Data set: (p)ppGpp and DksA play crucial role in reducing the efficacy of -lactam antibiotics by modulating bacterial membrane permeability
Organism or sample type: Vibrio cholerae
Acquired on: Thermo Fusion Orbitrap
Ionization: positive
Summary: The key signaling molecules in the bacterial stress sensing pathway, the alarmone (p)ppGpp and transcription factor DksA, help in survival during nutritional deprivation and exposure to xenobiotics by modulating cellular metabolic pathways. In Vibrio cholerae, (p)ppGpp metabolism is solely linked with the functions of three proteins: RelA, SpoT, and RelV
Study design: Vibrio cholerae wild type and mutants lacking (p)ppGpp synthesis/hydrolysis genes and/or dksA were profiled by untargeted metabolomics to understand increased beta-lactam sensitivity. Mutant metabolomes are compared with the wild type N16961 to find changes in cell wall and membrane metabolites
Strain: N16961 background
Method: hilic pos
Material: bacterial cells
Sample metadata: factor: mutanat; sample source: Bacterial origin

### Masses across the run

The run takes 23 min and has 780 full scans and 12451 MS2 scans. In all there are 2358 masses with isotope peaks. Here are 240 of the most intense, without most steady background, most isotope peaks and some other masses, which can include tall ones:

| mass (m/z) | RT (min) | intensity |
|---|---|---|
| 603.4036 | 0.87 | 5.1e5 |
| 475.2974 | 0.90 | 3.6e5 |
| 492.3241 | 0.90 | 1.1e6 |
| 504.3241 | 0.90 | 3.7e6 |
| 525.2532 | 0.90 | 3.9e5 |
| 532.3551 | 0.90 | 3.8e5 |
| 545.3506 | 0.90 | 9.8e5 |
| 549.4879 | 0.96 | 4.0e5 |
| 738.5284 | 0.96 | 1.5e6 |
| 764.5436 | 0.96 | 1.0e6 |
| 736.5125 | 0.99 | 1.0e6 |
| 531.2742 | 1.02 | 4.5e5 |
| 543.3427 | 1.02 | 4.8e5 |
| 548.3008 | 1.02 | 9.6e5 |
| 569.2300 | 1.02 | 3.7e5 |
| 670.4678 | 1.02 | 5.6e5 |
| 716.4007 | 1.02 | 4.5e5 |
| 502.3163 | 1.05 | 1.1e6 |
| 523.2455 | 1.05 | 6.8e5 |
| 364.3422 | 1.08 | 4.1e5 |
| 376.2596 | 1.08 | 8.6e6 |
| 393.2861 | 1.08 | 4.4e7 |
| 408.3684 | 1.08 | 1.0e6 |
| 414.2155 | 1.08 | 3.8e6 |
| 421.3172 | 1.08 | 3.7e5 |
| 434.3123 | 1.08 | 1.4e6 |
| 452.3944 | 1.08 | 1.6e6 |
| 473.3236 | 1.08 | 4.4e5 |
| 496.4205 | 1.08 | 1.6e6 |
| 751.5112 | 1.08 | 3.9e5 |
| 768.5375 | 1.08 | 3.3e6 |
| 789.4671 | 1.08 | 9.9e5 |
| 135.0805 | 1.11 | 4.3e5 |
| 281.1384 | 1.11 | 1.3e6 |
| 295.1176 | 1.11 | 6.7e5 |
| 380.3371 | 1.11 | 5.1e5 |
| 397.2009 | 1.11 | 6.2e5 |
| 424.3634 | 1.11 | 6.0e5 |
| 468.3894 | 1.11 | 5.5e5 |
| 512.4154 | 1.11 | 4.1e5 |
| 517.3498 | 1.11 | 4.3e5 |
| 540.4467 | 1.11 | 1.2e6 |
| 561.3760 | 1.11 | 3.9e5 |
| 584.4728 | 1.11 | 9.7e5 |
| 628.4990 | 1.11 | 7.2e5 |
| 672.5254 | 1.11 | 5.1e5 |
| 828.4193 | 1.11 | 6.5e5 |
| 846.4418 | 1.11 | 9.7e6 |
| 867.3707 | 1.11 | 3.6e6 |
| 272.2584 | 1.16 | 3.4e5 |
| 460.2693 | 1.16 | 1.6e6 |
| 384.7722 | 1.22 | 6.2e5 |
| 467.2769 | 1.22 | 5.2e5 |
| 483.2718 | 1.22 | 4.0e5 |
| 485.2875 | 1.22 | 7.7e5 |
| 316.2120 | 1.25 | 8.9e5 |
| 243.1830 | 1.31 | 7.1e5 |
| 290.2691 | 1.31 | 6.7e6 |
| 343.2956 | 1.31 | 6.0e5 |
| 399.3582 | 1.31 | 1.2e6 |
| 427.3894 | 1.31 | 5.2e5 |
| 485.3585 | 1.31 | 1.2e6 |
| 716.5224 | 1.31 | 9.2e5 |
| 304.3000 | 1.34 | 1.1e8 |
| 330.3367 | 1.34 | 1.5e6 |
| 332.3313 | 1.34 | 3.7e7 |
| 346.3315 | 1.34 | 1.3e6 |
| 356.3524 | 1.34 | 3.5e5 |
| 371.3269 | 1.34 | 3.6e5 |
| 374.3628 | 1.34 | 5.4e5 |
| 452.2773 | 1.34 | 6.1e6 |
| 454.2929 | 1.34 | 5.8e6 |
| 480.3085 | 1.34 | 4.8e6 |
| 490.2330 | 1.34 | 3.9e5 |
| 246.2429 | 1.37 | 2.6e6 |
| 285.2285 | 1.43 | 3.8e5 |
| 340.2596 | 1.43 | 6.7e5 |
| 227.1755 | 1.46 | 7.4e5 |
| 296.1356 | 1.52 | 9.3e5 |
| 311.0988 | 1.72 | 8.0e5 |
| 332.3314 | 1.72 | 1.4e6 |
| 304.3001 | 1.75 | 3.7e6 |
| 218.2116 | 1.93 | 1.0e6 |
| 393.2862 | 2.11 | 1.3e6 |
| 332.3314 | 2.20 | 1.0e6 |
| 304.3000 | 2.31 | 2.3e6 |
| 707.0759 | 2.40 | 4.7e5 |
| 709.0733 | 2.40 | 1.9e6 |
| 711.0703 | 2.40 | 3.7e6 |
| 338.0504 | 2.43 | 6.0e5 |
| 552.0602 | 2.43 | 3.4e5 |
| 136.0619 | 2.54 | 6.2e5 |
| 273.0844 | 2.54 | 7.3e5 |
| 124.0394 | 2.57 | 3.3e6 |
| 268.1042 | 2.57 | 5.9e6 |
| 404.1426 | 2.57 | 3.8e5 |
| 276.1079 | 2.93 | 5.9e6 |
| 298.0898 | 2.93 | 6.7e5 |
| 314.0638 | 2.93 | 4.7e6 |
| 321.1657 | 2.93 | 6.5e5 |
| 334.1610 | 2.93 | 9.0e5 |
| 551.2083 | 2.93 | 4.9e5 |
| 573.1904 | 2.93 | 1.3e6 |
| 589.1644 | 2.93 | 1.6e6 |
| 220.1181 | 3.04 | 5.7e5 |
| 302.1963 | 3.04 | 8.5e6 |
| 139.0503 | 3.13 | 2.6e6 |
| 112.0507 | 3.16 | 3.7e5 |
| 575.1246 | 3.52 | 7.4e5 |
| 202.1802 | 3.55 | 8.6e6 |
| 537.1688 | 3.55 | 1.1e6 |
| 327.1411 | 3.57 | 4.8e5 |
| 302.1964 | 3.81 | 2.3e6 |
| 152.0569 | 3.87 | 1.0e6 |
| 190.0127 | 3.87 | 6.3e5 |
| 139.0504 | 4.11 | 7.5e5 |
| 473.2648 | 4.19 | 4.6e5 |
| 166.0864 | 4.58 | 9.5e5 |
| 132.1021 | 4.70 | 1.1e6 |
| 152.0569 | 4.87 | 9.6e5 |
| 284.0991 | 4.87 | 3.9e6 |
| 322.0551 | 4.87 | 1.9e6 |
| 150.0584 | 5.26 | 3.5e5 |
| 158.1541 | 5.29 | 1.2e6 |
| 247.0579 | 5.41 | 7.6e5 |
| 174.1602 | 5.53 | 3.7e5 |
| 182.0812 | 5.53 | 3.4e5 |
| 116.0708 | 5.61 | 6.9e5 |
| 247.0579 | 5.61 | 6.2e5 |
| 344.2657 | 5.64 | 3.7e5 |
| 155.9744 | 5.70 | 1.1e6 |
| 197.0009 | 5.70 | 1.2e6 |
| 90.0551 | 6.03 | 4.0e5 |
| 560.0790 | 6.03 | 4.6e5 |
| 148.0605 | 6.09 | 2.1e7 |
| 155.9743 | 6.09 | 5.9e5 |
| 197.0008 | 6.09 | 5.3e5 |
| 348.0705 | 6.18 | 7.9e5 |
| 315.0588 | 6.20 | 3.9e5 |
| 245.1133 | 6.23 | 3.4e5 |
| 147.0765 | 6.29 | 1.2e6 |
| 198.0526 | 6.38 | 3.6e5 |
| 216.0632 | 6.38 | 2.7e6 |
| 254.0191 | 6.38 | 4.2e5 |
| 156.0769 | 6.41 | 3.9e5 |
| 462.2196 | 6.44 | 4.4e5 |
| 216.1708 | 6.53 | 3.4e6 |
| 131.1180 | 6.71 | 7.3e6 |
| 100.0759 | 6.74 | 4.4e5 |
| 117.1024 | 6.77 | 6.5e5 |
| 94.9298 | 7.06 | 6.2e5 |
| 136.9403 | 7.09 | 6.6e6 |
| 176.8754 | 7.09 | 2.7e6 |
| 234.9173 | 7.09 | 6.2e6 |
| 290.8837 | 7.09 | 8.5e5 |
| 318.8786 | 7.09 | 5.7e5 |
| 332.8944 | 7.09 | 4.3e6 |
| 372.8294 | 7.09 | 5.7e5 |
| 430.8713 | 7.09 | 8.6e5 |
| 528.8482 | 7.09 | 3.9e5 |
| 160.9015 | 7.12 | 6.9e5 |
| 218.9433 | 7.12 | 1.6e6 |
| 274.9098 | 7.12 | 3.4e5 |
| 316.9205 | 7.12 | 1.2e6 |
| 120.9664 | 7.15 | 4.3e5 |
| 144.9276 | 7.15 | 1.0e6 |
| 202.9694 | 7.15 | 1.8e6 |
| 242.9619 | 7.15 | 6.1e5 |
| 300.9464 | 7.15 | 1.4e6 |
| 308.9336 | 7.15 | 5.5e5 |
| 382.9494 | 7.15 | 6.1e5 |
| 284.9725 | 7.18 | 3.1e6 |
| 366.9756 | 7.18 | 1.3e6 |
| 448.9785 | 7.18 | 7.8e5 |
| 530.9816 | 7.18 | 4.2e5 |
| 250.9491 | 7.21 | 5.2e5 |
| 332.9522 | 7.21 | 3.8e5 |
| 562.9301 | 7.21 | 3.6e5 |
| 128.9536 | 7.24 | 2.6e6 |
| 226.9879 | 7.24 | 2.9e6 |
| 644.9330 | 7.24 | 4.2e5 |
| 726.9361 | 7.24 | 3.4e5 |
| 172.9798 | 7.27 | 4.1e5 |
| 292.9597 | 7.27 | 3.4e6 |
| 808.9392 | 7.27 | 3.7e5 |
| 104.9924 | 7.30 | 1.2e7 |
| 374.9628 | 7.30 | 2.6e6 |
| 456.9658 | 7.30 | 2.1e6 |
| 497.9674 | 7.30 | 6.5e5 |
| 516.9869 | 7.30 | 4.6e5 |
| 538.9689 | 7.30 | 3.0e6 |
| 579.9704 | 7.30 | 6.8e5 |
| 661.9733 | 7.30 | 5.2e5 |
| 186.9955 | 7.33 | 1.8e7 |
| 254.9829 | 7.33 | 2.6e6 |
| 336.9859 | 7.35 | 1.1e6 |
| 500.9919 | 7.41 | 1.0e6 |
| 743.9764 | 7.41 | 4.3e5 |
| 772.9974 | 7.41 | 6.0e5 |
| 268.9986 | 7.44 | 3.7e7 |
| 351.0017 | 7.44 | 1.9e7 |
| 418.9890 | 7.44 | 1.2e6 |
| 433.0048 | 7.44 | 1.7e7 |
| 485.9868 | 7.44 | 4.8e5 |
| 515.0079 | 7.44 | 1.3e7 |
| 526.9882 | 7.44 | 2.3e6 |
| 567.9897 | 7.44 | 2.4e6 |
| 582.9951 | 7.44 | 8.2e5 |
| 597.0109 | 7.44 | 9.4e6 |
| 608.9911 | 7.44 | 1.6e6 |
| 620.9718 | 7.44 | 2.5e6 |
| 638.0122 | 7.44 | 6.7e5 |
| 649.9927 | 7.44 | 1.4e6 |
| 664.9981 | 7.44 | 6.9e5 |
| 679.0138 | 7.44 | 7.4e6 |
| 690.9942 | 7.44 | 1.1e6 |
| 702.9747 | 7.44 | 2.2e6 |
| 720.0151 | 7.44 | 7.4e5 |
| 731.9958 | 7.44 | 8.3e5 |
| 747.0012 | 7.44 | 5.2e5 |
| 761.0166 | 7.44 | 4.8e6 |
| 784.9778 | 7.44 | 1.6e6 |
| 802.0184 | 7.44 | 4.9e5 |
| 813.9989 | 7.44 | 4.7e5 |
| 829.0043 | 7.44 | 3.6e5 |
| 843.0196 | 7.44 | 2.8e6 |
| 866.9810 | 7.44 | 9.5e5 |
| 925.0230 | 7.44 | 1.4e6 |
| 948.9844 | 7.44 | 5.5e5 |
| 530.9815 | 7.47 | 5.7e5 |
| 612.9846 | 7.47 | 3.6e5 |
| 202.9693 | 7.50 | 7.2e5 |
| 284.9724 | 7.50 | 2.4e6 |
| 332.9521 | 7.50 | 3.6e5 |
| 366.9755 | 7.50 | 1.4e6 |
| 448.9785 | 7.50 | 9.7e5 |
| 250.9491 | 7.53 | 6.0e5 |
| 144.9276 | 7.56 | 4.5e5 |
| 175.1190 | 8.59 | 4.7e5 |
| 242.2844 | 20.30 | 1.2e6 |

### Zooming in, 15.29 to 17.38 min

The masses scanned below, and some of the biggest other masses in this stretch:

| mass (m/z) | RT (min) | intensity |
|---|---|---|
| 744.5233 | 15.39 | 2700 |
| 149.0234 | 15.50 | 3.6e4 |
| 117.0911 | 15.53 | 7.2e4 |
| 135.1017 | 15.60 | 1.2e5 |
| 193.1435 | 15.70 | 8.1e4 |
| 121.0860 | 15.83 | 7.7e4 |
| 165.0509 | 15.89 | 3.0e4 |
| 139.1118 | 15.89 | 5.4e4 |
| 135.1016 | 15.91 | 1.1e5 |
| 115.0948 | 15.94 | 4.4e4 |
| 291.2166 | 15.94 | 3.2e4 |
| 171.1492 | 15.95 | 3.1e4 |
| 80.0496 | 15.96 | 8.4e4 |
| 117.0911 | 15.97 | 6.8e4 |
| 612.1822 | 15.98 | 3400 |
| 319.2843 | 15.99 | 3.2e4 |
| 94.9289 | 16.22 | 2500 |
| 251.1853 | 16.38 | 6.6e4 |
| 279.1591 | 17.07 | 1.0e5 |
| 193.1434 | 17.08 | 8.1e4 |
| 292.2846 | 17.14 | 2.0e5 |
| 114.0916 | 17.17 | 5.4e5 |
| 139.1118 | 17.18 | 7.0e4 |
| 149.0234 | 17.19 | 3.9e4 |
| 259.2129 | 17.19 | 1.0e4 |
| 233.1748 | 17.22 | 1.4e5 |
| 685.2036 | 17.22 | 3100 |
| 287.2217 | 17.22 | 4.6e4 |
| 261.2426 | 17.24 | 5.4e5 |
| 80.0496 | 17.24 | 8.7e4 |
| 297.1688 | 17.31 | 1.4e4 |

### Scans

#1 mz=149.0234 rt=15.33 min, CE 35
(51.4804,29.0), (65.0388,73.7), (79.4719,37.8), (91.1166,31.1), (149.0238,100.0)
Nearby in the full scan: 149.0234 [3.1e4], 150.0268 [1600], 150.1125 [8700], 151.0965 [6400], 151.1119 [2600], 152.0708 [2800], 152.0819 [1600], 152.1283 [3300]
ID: The ion is C8H5O3+. This scan alone may not settle the call.

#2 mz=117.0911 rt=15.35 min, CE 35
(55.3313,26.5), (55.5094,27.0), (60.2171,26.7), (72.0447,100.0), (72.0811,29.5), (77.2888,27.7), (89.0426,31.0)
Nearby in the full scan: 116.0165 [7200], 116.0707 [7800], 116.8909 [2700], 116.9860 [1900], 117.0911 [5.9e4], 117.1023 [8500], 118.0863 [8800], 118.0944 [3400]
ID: C6H13O2+; most likely C6H12O2 as [M+H]+. No structure assigned. Much of the strong signal is not assigned to this ion.

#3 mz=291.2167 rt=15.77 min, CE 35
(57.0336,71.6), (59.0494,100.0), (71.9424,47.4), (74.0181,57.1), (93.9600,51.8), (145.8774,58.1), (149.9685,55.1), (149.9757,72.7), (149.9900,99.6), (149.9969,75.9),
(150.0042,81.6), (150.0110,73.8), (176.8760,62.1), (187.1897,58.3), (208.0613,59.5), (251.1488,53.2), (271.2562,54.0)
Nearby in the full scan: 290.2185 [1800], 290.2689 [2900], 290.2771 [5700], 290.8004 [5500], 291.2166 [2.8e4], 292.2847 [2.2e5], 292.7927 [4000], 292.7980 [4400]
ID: Ion formula probably C15H31O5+. This scan alone may not settle the call. Much of the strong signal is not assigned to this ion.

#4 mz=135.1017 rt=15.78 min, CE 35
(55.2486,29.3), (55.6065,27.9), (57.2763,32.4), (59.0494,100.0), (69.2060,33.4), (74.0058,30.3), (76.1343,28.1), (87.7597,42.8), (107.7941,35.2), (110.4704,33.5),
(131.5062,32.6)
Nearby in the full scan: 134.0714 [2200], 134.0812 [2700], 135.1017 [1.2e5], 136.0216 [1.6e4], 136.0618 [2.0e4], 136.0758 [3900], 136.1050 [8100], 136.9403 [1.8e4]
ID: The ion is C6H15O3+. This scan alone may not settle the call. Much of the strong signal is not assigned to this ion.

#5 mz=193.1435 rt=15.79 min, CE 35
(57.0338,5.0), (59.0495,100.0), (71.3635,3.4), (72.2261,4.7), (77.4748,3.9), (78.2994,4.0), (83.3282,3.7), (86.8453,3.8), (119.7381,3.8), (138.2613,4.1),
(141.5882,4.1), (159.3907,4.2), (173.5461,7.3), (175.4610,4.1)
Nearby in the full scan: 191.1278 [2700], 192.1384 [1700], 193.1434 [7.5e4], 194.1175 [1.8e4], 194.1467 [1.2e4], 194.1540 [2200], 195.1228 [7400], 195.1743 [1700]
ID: C9H21O4+; most likely C9H20O4 as [M+H]+. No structure assigned. Estimated probability 0.97.
Ranked candidates for C9H20O4 [M+H]+: 2-[2-(2-hydroxypropoxy)propoxy]propan-1-ol, CC(O)COC(C)COC(C)CO (0.19); 1-[2-(2-hydroxypropoxy)propoxy]propan-2-ol, CC(O)COCC(C)OCC(C)O (0.10); 3-[3-(3-hydroxypropoxy)propoxy]propan-1-ol, OCCCOCCCOCCCO (0.07); not listed (0.64)
Assigned peaks: m/z 57.0338 C3H5O+; m/z 59.0495 C3H7O+ (C6H14O3 lost)

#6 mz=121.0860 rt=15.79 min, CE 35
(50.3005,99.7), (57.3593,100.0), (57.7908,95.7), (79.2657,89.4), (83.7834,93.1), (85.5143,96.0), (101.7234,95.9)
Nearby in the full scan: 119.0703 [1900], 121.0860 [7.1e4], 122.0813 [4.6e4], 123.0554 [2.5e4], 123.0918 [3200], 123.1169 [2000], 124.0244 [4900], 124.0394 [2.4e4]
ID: The ion is C5H13O3+. This scan alone may not settle the call. Much of the strong signal is not assigned to this ion.

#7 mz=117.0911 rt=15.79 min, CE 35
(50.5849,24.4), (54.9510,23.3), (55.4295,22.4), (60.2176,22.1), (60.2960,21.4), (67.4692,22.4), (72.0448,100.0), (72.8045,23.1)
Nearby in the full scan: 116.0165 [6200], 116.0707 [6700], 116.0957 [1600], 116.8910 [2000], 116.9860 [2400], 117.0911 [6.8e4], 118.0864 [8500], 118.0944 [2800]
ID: The ion is C6H13O2+. This scan alone may not settle the call. Much of the strong signal is not assigned to this ion.

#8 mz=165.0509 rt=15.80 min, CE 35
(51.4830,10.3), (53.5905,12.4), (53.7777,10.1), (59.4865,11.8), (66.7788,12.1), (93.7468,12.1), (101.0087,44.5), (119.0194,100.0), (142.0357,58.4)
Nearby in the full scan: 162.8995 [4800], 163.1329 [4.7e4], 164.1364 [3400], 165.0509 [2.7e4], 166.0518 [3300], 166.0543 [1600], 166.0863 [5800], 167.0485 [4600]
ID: Probably not a sample metabolite as such: magnesium adduct ion, MgC6H9N2O2+. Estimated probability 0.65.

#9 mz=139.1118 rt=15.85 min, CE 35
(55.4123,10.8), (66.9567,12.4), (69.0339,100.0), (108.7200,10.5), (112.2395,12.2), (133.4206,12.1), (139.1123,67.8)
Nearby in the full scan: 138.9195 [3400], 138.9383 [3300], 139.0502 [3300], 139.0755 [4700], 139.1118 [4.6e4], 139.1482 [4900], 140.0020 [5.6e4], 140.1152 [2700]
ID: The ion is C9H15O+. This scan alone may not settle the call. Estimated probability 0.98.
Ranked candidates for C9H14O [M+H]+: Isophorone, CC1=CC(=O)CC(C)(C)C1 (0.33); not listed (0.67)
Assigned peaks: m/z 69.0339 C4H5O+ (C5H10 lost); m/z 139.1123 C9H15O+ (precursor)

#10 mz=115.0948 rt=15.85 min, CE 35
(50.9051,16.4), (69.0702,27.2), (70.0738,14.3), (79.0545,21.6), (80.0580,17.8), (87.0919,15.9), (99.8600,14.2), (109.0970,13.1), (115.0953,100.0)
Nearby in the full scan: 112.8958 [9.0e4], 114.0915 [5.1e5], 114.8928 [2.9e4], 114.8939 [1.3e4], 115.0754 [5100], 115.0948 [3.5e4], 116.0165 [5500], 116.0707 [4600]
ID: The ion is C6H12NO+. The selected precursor is its M+1 isotope peak. The spectrum may be mixed.

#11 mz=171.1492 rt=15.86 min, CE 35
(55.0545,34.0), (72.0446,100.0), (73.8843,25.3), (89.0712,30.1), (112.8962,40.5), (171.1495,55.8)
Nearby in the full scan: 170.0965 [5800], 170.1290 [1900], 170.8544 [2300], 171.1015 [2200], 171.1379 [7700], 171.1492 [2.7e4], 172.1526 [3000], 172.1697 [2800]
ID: C9H19N2O+; most likely C9H18N2O as [M+H]+. No structure assigned. Estimated probability 0.85.
Ranked candidates for C9H18N2O [M+H]+: 3-Cyclohexyl-1,1-dimethylurea, CN(C)C(=O)NC1CCCCC1 (0.42); 1,1-dimethyl-3-(2-methylcyclopentyl)urea, CC1CCCC1NC(=O)N(C)C (0.04); not listed (0.54)
Assigned peaks: m/z 55.0545 C4H7+ (C5H12N2O lost); m/z 72.0446 C3H6NO+ (C6H13N lost); m/z 89.0712 C3H9N2O+ (C6H10 lost); m/z 171.1495 C9H19N2O+ (precursor)

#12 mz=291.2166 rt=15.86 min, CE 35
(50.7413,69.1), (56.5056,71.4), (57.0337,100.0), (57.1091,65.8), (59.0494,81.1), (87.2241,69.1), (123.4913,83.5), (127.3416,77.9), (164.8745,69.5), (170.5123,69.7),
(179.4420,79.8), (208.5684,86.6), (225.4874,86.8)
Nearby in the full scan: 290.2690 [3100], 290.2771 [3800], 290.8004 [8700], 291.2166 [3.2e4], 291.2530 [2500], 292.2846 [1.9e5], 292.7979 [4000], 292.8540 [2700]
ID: Ion formula probably C15H31O5+. Much of the strong signal is not assigned to this ion.

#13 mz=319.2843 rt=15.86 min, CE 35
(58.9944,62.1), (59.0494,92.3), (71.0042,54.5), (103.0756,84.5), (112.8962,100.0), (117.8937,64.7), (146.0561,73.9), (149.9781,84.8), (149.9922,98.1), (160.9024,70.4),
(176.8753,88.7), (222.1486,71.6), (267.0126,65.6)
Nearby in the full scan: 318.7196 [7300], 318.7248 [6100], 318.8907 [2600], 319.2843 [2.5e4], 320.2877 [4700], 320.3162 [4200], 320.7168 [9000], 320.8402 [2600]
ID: Ion formula probably C18H39O4+. Another ion of the same compound would help confirm this. Much of the strong signal is not assigned to this ion.

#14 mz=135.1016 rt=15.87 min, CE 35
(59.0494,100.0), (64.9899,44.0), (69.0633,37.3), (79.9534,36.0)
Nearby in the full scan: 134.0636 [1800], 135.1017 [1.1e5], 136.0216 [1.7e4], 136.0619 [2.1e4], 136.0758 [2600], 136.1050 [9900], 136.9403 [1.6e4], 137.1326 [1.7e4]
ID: C6H15O3+; most likely C6H14O3 as [M+H]+. No structure assigned. Much of the strong signal is not assigned to this ion.

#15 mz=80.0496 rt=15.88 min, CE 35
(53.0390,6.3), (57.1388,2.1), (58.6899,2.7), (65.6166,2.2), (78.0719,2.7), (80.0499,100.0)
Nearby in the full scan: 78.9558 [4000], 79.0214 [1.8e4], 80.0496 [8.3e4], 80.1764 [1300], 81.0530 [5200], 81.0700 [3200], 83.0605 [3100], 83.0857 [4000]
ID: The ion is C5H6N+. This scan alone may not settle the call.

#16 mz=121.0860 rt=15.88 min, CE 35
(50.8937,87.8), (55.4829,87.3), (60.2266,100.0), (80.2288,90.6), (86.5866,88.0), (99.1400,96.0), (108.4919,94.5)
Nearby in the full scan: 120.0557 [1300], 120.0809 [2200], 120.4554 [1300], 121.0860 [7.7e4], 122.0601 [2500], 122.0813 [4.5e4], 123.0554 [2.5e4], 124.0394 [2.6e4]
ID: Ion formula probably C5H13O3+. This scan alone may not settle the call. Much of the strong signal is not assigned to this ion.

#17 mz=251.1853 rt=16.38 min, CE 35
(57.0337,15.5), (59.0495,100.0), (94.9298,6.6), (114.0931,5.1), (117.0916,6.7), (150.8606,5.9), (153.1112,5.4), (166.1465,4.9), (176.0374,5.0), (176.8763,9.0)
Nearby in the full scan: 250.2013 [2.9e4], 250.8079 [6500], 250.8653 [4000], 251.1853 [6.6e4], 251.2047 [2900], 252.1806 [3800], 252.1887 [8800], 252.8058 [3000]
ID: [M+H]+ of C12H26O5; best candidate, uncertain: Tetrapropylene glycol, CC(O)COC(C)COC(C)COC(C)CO. This scan alone may not settle the call. Estimated probability 0.59.
Ranked candidates for C12H26O5 [M+H]+: Tetrapropylene glycol, CC(O)COC(C)COC(C)COC(C)CO (0.59); CC(O)COC(C)COCC(C)OCC(C)O (0.03); not listed (0.38)
Assigned peaks: m/z 57.0337 C3H5O+; m/z 59.0495 C3H7O+ (C9H20O4 lost); m/z 117.0916 C6H13O2+ (C6H14O3 lost)

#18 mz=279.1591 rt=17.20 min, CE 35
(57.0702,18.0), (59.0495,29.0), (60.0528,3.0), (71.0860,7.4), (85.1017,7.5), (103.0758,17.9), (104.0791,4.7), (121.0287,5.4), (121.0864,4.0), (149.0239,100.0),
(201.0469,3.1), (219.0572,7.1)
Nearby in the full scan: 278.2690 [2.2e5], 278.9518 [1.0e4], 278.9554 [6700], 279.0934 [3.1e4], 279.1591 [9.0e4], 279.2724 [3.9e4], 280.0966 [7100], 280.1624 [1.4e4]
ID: The ion is C16H23O4+. Estimated probability 1.00.
Ranked candidates for C16H22O4 [M+H]+: Dibutyl phthalate, CCCCOC(=O)c1ccccc1C(=O)OCCCC (0.28); Octyl hydrogen phthalate, CCCCCCCCOC(=O)c1ccccc1C(=O)O (0.08); Diisobutyl phthalate, CC(C)COC(=O)c1ccccc1C(=O)OCC(C)C (0.06); not listed (0.58)
Assigned peaks: m/z 57.0702 C4H9+; m/z 59.0495 C3H7O+; m/z 71.0860 C5H11+; m/z 85.1017 C6H13+ (C10H10O4 lost); m/z 103.0758 C5H11O2+ (C11H12O2 lost); m/z 121.0287 C7H5O2+ (C9H18O2 lost); m/z 121.0864 C5H13O3+ (C11H10O lost); m/z 149.0239 C8H5O3+ (C8H18O lost)

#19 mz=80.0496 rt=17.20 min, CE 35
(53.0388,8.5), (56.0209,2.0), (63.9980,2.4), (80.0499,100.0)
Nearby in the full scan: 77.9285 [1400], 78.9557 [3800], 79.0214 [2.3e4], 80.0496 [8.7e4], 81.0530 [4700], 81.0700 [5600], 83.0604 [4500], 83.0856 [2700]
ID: The ion is C5H6N+. Estimated probability 1.00.
Assigned peaks: m/z 53.0388 C4H5+ (HCN lost); m/z 80.0499 C5H6N+ (precursor)

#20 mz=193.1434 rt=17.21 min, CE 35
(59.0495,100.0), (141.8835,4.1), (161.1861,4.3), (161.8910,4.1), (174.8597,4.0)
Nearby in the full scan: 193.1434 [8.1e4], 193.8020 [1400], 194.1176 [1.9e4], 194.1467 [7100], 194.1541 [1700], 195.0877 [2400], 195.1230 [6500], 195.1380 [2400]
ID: The ion is C9H21O4+. Estimated probability 0.96.
Assigned peaks: m/z 59.0495 C3H7O+ (C6H14O3 lost)

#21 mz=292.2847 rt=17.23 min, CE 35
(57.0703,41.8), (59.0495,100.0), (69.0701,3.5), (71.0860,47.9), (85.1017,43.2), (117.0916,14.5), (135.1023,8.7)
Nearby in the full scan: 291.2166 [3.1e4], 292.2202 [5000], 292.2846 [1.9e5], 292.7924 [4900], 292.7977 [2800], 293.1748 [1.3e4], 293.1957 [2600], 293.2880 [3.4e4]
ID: C16H38NO3+; most likely C16H34O3 as [M+NH4]+. No structure assigned. Estimated probability 0.95.
Assigned peaks: m/z 57.0703 C4H9+; m/z 59.0495 C3H7O+; m/z 71.0860 C5H11+; m/z 85.1017 C6H13+; m/z 117.0916 C6H13O2+; m/z 135.1023 C6H15O3+ (C10H23N lost)

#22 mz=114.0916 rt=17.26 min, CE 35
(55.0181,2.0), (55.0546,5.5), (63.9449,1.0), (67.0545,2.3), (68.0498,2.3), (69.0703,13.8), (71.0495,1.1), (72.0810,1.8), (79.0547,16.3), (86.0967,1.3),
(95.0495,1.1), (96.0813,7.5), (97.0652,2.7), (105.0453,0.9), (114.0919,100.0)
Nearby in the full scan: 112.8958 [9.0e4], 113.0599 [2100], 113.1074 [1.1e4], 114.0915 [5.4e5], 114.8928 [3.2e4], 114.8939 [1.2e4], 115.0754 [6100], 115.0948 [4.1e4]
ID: The ion is C6H12NO+. Estimated probability 1.00.
Assigned peaks: m/z 55.0181 C3H3O+ (C3H9N lost); m/z 55.0546 C4H7+ (C2H5NO lost); m/z 67.0545 C5H7+ (CH5NO lost); m/z 68.0498 C4H6N+ (C2H6O lost); m/z 69.0703 C5H9+ (CH3NO lost); m/z 71.0495 C4H7O+ (C2H5N lost); m/z 72.0810 C4H10N+ (C2H2O lost); m/z 79.0547 C6H7+ (H2O + NH3 lost); m/z 86.0967 C5H12N+ (CO lost); m/z 96.0813 C6H10N+ (H2O lost); m/z 97.0652 C6H9O+ (NH3 lost); m/z 114.0919 C6H12NO+ (precursor)

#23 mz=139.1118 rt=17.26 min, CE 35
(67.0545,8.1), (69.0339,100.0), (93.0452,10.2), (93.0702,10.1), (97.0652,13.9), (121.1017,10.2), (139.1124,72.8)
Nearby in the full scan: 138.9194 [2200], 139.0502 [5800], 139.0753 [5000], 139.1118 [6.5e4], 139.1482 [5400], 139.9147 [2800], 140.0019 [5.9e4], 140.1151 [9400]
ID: The ion is C9H15O+. Estimated probability 0.99.
Assigned peaks: m/z 67.0545 C5H7+ (C4H8O lost); m/z 69.0339 C4H5O+ (C5H10 lost); m/z 93.0702 C7H9+ (C2H6O lost); m/z 97.0652 C6H9O+ (C3H6 lost); m/z 121.1017 C9H13+ (H2O lost); m/z 139.1124 C9H15O+ (precursor)

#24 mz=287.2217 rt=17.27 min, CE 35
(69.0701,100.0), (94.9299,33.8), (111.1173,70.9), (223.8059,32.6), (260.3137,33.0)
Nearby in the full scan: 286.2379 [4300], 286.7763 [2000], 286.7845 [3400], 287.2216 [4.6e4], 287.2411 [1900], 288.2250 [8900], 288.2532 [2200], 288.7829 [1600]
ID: Best structure, with high confidence: 2,2,4-Trimethyl-1,3-pentadienol diisobutyrate, CC(C)C(=O)OCC(C)(C)C(OC(=O)C(C)C)C(C)C (C16H30O4, [M+H]+). Estimated probability 0.90.
Ranked candidates for C16H30O4 [M+H]+: 2,2,4-Trimethyl-1,3-pentadienol diisobutyrate, CC(C)C(=O)OCC(C)(C)C(OC(=O)C(C)C)C(C)C (0.90); not listed (0.10)
Assigned peaks: m/z 69.0701 C5H9+; m/z 111.1173 C8H15+ (C8H16O4 lost)

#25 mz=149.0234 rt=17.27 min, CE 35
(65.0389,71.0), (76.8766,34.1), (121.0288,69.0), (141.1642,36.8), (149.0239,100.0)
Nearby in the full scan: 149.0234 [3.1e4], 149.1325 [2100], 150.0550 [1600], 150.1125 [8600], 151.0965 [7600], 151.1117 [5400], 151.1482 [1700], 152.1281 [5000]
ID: The ion is C8H5O3+. Estimated probability 1.00.
Assigned peaks: m/z 65.0389 C5H5+ (C3O3 lost); m/z 121.0288 C7H5O2+ (CO lost); m/z 149.0239 C8H5O3+ (precursor)

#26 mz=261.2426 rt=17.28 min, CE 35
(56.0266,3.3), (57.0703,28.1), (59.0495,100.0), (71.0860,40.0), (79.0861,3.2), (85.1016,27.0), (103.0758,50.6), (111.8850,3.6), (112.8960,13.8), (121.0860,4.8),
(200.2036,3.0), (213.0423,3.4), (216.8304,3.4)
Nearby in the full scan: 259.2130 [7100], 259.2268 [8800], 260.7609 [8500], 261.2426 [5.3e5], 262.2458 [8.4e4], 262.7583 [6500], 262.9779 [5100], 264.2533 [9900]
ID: C15H33O3+; most likely C15H32O3 as [M+H]+. No structure assigned. Estimated probability 0.97.
Ranked candidates for C15H32O3 [M+H]+: 1-[2-(2-methoxyethoxy)ethoxy]decane, CCCCCCCCCCOCCOCCOC (0.45); not listed (0.55)
Assigned peaks: m/z 57.0703 C4H9+; m/z 59.0495 C3H7O+; m/z 71.0860 C5H11+ (C10H22O3 lost); m/z 85.1016 C6H13+ (C9H20O3 lost); m/z 103.0758 C5H11O2+ (C10H22O lost); m/z 121.0860 C5H13O3+ (C10H20 lost)

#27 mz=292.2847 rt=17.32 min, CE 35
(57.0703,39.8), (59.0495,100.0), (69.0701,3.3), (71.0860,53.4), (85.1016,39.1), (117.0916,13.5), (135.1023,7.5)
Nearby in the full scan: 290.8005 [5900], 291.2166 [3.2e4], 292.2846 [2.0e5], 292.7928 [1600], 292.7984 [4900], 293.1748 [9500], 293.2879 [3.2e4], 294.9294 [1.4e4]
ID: C16H38NO3+; most likely C16H34O3 as [M+NH4]+. No structure assigned. Estimated probability 0.95.
Assigned peaks: m/z 57.0703 C4H9+; m/z 59.0495 C3H7O+; m/z 71.0860 C5H11+; m/z 85.1016 C6H13+; m/z 117.0916 C6H13O2+; m/z 135.1023 C6H15O3+ (C10H23N lost)

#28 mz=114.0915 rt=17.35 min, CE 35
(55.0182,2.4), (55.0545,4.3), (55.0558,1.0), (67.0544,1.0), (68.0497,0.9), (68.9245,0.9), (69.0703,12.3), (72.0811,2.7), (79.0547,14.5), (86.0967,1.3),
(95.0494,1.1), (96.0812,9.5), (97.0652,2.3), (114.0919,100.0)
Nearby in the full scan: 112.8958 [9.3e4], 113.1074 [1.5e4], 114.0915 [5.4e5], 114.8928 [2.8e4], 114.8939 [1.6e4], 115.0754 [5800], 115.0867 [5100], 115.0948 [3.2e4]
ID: The ion is C6H12NO+. Estimated probability 1.00.
Assigned peaks: m/z 55.0182 C3H3O+ (C3H9N lost); m/z 55.0545 C4H7+ (C2H5NO lost); m/z 67.0544 C5H7+ (CH5NO lost); m/z 68.0497 C4H6N+ (C2H6O lost); m/z 69.0703 C5H9+ (CH3NO lost); m/z 72.0811 C4H10N+ (C2H2O lost); m/z 79.0547 C6H7+ (H2O + NH3 lost); m/z 86.0967 C5H12N+ (CO lost); m/z 96.0812 C6H10N+ (H2O lost); m/z 97.0652 C6H9O+ (NH3 lost); m/z 114.0919 C6H12NO+ (precursor)

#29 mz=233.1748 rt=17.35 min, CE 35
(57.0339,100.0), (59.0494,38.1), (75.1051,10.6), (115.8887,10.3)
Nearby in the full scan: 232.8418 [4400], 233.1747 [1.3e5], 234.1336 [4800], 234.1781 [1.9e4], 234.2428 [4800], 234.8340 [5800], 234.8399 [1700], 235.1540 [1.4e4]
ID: The ion is C12H25O4+. Estimated probability 0.93.
Ranked candidates: CC=COC(C)COCC(C)OCC(C)O as [M+H]+ (in silico) (0.07); Tetrapropylene glycol, CC(O)COC(C)COC(C)COC(C)CO as [M+H-H2O]+ (0.05); CC=COCC(C)OCC(C)OCC(C)O as [M+H]+ (0.05); 3-[3-(3-prop-2-enoxypropoxy)propoxy]propan-1-ol, C=CCOCCCOCCCOCCCO as [M+H]+ (0.05); not listed (0.78)
Assigned peaks: m/z 57.0339 C3H5O+ (C9H20O3 lost); m/z 59.0494 C3H7O+ (C9H18O3 lost)

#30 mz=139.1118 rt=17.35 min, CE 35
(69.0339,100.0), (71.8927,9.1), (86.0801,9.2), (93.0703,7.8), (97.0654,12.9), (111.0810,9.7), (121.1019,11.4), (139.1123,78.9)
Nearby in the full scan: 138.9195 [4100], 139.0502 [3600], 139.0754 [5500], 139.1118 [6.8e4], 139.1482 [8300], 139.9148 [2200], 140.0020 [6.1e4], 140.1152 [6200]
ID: Formula C9H14O, ion [M+H]+. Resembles Isophorone (CC1=CC(=O)CC(C)(C)C1) but not peak for peak; possibly an isomer.
Assigned peaks: m/z 69.0339 C4H5O+ (C5H10 lost); m/z 93.0703 C7H9+ (C2H6O lost); m/z 97.0654 C6H9O+ (C3H6 lost); m/z 111.0810 C7H11O+ (C2H4 lost); m/z 121.1019 C9H13+ (H2O lost); m/z 139.1123 C9H15O+ (precursor)

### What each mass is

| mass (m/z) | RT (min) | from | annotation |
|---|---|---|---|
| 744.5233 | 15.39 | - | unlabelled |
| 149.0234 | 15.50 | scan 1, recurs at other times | probably C8H5O3+ (perhaps background, or a peak's tail) |
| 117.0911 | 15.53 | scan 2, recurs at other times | probably C6H12O2 [M+H]+ (the spectrum may be mixed) (perhaps background, or a peak's tail) |
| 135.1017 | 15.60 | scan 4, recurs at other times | probably C6H15O3+ (the spectrum may be mixed) (perhaps background, or a peak's tail) |
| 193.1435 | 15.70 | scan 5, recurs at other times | probably C9H20O4 [M+H]+ (perhaps background, or a peak's tail) |
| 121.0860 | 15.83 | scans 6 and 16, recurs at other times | probably C5H13O3+ (the spectrum may be mixed) (perhaps background, or a peak's tail) |
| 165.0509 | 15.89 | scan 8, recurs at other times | probably a magnesium adduct ion (perhaps background, or a peak's tail) |
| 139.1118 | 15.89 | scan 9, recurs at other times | probably C9H15O+ (perhaps background, or a peak's tail) |
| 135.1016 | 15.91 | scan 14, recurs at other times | probably C6H14O3 [M+H]+ (the spectrum may be mixed) (perhaps background, or a peak's tail) |
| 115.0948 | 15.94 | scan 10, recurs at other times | perhaps an isotope peak of C6H12NO+ (perhaps background, or a peak's tail) |
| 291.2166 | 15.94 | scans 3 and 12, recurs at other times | tentatively C15H31O5+ (the spectrum may be mixed) (perhaps background, or a peak's tail) |
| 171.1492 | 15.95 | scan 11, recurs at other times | probably C9H18N2O [M+H]+ (perhaps background, or a peak's tail) |
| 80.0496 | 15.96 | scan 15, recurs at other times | probably C5H6N+ (perhaps background, or a peak's tail) |
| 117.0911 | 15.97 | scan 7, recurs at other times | probably C6H13O2+ (the spectrum may be mixed) (perhaps background, or a peak's tail) |
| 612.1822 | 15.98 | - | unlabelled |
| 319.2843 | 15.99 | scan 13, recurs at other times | tentatively C18H39O4+ (the spectrum may be mixed) (perhaps background, or a peak's tail) |
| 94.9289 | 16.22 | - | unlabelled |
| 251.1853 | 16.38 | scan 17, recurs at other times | tentatively Tetrapropylene glycol, C12H26O5 [M+H]+, usually a lab contaminant (perhaps background, or a peak's tail) |
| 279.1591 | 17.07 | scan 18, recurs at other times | C16H23O4+ (perhaps background, or a peak's tail) |
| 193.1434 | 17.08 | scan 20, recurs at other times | C9H21O4+ (perhaps background, or a peak's tail) |
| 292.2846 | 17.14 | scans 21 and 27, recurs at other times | probably C16H34O3 [M+NH4]+ (perhaps background, or a peak's tail) |
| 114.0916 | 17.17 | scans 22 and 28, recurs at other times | C6H12NO+ (perhaps background, or a peak's tail) |
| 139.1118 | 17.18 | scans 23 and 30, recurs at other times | tentatively Isophorone or an isomer, C9H14O [M+H]+ (perhaps background, or a peak's tail) |
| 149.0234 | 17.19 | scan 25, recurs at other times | C8H5O3+ (perhaps background, or a peak's tail) |
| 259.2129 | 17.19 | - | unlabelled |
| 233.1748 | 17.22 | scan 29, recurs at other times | C12H25O4+ (perhaps background, or a peak's tail) |
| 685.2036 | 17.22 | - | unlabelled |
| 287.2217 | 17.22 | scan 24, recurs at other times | 2,2,4-Trimethyl-1,3-pentadienol diisobutyrate, C16H30O4 [M+H]+, usually a lab contaminant (perhaps background, or a peak's tail) |
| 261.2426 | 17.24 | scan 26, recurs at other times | probably C15H32O3 [M+H]+ (perhaps background, or a peak's tail) |
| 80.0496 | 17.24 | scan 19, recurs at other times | C5H6N+ (perhaps background, or a peak's tail) |
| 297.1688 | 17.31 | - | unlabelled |